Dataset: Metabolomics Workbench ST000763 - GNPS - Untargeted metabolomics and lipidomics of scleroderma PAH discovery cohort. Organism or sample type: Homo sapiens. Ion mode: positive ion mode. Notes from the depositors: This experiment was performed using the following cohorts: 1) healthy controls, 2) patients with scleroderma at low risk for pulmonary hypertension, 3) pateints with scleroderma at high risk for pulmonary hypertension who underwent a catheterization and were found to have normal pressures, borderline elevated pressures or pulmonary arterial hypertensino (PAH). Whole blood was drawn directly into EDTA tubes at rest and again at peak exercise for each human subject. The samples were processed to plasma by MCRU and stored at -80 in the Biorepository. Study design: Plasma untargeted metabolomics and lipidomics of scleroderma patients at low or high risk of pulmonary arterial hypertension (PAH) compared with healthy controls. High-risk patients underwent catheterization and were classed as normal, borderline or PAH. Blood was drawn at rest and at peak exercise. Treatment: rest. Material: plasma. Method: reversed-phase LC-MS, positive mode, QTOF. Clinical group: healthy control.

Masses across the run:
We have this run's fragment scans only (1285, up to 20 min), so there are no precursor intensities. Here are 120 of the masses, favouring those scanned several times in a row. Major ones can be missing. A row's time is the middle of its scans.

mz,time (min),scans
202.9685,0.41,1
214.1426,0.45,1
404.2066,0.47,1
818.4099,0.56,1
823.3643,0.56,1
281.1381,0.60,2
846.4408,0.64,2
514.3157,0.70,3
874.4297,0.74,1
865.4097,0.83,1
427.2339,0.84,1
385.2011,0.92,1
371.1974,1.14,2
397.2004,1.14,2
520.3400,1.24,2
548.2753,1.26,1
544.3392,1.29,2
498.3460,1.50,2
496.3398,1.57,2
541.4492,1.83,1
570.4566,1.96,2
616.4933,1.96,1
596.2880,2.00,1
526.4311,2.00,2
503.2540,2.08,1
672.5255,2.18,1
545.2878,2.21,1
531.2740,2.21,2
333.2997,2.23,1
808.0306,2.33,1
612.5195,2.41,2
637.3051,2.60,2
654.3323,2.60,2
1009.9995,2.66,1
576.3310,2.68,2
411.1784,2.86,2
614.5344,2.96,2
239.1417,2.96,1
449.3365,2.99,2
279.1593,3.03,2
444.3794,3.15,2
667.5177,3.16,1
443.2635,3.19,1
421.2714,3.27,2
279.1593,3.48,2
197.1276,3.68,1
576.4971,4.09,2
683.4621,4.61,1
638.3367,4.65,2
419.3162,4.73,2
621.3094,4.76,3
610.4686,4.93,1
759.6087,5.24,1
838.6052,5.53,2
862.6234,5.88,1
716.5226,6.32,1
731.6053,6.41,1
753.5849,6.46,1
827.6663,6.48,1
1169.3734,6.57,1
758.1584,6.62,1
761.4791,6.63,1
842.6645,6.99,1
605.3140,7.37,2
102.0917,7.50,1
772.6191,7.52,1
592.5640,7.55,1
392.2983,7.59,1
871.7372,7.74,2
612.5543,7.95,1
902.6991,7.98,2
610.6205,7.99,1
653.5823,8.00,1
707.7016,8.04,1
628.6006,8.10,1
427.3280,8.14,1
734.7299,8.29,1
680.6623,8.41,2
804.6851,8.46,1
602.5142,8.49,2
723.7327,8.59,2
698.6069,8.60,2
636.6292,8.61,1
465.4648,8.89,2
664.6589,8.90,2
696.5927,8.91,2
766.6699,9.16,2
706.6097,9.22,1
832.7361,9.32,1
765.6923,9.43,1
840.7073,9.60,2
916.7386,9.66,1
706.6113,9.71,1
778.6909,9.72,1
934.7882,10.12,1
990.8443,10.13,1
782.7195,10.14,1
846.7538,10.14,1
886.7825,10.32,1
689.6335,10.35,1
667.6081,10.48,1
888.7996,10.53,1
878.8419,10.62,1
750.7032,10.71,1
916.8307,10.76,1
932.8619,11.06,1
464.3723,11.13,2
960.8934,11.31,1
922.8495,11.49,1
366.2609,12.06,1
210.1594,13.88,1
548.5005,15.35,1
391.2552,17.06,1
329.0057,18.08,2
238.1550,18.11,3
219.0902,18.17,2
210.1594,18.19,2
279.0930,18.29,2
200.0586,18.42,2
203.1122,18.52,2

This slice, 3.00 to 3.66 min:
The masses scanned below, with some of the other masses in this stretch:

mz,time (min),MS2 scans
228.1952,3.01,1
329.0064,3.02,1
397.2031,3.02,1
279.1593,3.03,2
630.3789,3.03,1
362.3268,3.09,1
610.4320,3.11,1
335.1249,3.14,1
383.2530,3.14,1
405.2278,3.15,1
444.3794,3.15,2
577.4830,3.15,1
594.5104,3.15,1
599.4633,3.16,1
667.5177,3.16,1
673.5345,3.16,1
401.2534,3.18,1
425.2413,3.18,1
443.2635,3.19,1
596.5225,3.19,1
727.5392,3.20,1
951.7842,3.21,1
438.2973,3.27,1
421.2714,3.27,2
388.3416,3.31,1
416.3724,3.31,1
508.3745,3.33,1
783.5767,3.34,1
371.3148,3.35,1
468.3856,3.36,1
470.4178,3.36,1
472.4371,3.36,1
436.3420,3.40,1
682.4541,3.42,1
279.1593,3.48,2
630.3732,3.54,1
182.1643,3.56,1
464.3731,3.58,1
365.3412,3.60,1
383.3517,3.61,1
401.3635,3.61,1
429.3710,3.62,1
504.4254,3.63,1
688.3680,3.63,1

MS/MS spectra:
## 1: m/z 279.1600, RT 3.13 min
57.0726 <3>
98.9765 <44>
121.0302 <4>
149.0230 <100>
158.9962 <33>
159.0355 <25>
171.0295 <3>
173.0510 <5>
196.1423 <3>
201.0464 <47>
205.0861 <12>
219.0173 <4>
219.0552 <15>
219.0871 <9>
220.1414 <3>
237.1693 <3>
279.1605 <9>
Likely calcium adduct ion: CaC10H27N2O4+.

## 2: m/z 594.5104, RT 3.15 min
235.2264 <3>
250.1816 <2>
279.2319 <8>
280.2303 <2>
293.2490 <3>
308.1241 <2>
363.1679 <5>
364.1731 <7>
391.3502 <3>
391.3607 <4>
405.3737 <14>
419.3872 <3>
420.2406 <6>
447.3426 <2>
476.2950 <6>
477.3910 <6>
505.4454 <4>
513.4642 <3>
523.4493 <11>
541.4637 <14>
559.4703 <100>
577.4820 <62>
Likely formula C36H64O5 ([M+NH4]+, ion C36H68NO5+).
Annotated peaks: m/z 279.2319 C18H31O2+ | m/z 405.3737 C27H49O2+ | m/z 523.4493 C36H59O2+ | m/z 541.4637 C36H61O3+ (2 H2O + NH3 lost) | m/z 559.4703 C36H63O4+ (H2O + NH3 lost) | m/z 577.4820 C36H65O5+ (NH3 lost)

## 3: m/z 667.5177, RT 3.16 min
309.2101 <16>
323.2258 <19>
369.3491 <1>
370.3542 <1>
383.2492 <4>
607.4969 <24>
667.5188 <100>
Precursor loses C2H4O2 to 607.4969. Ranked ion formulas (unconfirmed): C45H67N2O2+, score 0.12. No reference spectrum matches.

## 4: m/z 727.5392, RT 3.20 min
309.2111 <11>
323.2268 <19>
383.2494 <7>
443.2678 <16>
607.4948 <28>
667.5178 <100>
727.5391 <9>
Precursor loses C2H4O2 to 667.5178. Ranked ion formulas (unconfirmed): C38H81O8P2+, score 0.32; C40H76N2O7P+, score 0.13. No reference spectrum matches.

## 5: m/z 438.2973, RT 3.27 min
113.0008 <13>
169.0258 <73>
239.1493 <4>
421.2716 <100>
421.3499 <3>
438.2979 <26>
Precursor loses NH3 to 421.2716. Ranked ion formulas (unconfirmed): C21H45NO6P+, score 0.85. Assuming C21H45NO6P+: assigned ions: 421.2716 C21H42O6P+, 169.0258 C4H10O5P+, 113.0008 CH6O4P+. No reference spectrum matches.

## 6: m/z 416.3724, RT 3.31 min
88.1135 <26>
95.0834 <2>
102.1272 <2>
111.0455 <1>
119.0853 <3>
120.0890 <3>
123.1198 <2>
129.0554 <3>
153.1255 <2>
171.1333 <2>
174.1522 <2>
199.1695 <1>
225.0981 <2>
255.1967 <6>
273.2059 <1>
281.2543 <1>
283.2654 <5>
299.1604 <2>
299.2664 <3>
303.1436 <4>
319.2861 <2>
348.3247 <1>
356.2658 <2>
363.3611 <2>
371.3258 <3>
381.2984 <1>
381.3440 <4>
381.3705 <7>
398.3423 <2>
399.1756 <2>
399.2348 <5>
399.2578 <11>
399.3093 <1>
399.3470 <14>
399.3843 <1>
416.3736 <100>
Best ion formula, uncertain: C24H50NO4+.

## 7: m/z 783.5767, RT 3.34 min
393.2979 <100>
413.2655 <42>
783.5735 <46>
Likely formula C46H80O8 ([M+Na]+, ion C46H80NaO8+).
Annotated peaks: m/z 393.2979 C22H42NaO4+ | m/z 413.2655 C24H38NaO4+ | m/z 783.5735 C46H80NaO8+ precursor

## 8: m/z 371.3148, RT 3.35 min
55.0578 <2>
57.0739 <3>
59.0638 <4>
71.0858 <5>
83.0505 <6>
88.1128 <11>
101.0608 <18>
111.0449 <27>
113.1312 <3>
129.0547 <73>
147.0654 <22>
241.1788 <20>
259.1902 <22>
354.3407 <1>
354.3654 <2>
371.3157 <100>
Ion formula C22H43O4+; adduct and structure open. A better scan would help confirm this.
Annotated peaks: m/z 71.0858 C5H11+ | m/z 101.0608 C5H9O2+ | m/z 111.0449 C6H7O2+ | m/z 129.0547 C6H9O3+ | m/z 147.0654 C6H11O4+ | m/z 259.1902 C14H27O4+ | m/z 371.3157 C22H43O4+ precursor

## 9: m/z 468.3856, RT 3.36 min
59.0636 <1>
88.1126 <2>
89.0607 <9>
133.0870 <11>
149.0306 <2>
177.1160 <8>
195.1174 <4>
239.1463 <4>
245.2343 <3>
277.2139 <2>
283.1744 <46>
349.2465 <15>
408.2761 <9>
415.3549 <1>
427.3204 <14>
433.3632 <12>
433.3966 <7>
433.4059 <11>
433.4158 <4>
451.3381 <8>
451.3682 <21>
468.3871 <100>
Small ions: 133.0870 C6H13O3+, 89.0607 C4H9O2+, 88.1126 C5H14N+. Possible markers: 133.0870 (polyethylene glycol unit), 89.0607 (polyethylene glycol unit). No formula scored well. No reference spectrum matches.

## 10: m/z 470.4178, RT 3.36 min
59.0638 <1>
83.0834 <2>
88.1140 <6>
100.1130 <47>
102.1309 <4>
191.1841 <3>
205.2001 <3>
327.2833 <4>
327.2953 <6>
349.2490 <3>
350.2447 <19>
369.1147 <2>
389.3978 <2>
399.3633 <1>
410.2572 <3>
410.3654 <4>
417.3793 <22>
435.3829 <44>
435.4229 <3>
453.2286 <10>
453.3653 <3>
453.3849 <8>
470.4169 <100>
Precursor loses H2O + NH3 to 435.3829. Small ions: 100.1130 C6H14N+. No formula scored well. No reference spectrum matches.

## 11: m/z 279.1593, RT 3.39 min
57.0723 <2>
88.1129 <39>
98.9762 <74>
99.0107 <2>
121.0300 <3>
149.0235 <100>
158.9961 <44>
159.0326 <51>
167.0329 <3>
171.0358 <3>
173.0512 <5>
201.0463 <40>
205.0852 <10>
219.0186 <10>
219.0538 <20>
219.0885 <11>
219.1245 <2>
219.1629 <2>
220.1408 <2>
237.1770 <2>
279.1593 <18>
Likely calcium adduct ion: CaC10H27N2O4+.

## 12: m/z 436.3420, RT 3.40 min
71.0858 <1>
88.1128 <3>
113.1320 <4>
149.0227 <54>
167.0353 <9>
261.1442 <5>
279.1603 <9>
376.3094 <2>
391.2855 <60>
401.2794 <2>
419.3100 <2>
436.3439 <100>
Best ion formula, uncertain: C26H46NO4+. This spectrum alone may not be enough to confirm it.
Annotated peaks: m/z 113.1320 C8H17+ | m/z 149.0227 C8H5O3+ | m/z 279.1603 C16H23O4+ | m/z 391.2855 C24H39O4+ (C2H7N lost) | m/z 436.3439 C26H46NO4+ precursor

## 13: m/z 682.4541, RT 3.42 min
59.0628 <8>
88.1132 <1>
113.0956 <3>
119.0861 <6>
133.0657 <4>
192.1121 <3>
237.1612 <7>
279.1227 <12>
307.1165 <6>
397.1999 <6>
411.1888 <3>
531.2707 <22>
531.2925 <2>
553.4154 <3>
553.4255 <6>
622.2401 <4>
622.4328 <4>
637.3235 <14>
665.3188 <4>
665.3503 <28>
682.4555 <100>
Precursor loses C2H4O2 to 622.4328. Small ions: 119.0861 C9H11+. No formula scored well. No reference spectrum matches.

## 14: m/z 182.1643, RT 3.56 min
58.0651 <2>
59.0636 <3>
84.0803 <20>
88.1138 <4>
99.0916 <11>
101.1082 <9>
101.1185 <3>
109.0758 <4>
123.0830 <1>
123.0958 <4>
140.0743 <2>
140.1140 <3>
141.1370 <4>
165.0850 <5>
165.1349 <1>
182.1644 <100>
Likely formula C10H19N3 ([M+H]+, ion C10H20N3+).
Annotated peaks: m/z 58.0651 C3H8N+ | m/z 84.0803 C5H10N+ (C5H10N2 lost) | m/z 99.0916 C5H11N2+ (C5H9N lost) | m/z 101.1082 C5H13N2+ (C5H7N lost) | m/z 109.0758 C6H9N2+ (C4H11N lost) | m/z 182.1644 C10H20N3+ precursor

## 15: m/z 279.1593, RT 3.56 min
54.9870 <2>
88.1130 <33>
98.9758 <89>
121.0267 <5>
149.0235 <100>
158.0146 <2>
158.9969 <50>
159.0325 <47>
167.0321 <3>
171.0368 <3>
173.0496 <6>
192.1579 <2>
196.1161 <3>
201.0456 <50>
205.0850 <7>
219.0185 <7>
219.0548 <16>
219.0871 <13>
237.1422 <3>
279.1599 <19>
Likely calcium adduct ion: CaC10H27N2O4+.

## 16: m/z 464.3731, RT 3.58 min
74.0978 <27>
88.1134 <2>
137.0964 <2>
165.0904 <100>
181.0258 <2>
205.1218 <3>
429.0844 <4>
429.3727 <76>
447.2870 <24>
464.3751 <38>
Best ion formula, uncertain: C28H50NO4+. A better scan would help confirm this.

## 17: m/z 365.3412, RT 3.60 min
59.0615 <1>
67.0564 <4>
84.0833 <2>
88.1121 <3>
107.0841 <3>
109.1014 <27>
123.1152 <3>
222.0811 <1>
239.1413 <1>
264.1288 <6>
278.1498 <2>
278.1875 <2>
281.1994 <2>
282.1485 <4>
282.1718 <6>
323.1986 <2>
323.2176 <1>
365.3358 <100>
Small ions: 109.1014 C8H13+, 88.1121 C5H14N+. No formula scored well. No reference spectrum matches.

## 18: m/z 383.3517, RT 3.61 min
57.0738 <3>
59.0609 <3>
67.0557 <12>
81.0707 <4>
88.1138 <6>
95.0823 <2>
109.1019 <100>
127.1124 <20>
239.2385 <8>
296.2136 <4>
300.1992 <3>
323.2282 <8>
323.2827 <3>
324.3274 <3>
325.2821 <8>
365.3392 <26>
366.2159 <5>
Ranked ion formulas (unconfirmed): C24H47O3+, score 0.92. Assuming C24H47O3+: assigned ions: 239.2385 C16H31O+, 127.1124 C8H15O+, 109.1019 C8H13+, 81.0707 C6H9+. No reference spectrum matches.

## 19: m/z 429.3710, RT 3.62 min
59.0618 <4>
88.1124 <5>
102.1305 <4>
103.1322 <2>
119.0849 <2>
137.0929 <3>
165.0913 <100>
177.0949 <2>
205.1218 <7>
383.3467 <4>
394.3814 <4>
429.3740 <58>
Ion formula C29H49O2+; adduct and structure open. A better scan would help confirm this.
Annotated peaks: m/z 165.0913 C10H13O2+ | m/z 205.1218 C13H17O2+ | m/z 429.3740 C29H49O2+ precursor

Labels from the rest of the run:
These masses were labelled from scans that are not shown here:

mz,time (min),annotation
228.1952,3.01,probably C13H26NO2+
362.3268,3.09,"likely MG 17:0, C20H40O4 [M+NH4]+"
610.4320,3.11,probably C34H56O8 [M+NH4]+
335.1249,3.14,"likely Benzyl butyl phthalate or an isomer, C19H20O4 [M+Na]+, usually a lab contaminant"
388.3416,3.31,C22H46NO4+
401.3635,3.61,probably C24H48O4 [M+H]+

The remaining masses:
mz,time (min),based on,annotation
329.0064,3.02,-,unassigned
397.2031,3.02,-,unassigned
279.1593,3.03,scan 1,probably a calcium adduct ion
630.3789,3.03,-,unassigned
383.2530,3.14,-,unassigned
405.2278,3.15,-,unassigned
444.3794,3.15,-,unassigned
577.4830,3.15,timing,probably [M+H]+ of the molecule that gives 594.5104 (C36H64O5)
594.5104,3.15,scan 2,probably C36H64O5 [M+NH4]+
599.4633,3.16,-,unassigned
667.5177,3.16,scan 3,unassigned
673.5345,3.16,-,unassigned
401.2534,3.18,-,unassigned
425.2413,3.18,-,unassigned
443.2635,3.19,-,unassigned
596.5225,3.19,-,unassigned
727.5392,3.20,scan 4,unassigned
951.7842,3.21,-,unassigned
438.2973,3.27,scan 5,unassigned
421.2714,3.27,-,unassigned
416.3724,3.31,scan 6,tentatively C24H50NO4+
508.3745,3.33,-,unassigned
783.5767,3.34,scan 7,probably C46H80O8 [M+Na]+
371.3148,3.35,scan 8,probably C22H43O4+
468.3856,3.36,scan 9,unassigned
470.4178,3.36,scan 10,unassigned
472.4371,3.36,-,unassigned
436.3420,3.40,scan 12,tentatively C26H46NO4+
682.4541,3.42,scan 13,unassigned
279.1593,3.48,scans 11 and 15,probably a calcium adduct ion
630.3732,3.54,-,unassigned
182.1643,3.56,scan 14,probably C10H19N3 [M+H]+
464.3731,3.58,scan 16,tentatively C28H50NO4+
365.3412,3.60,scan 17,unassigned
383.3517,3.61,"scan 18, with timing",probably [M+H-H2O]+ of the molecule that gives 401.3635 (C24H48O4)
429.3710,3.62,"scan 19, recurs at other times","probably C29H49O2+ (perhaps background, or a peak's tail)"
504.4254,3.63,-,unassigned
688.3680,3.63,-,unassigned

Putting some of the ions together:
- At 3.15 min, 2 masses probably come from one molecule, C36H64O5: 594.5104 [M+NH4]+ and 577.4830 [M+H]+.
- At 3.61 min, 2 masses probably come from one molecule, C24H48O4: 401.3635 [M+H]+ and 383.3517 [M+H-H2O]+.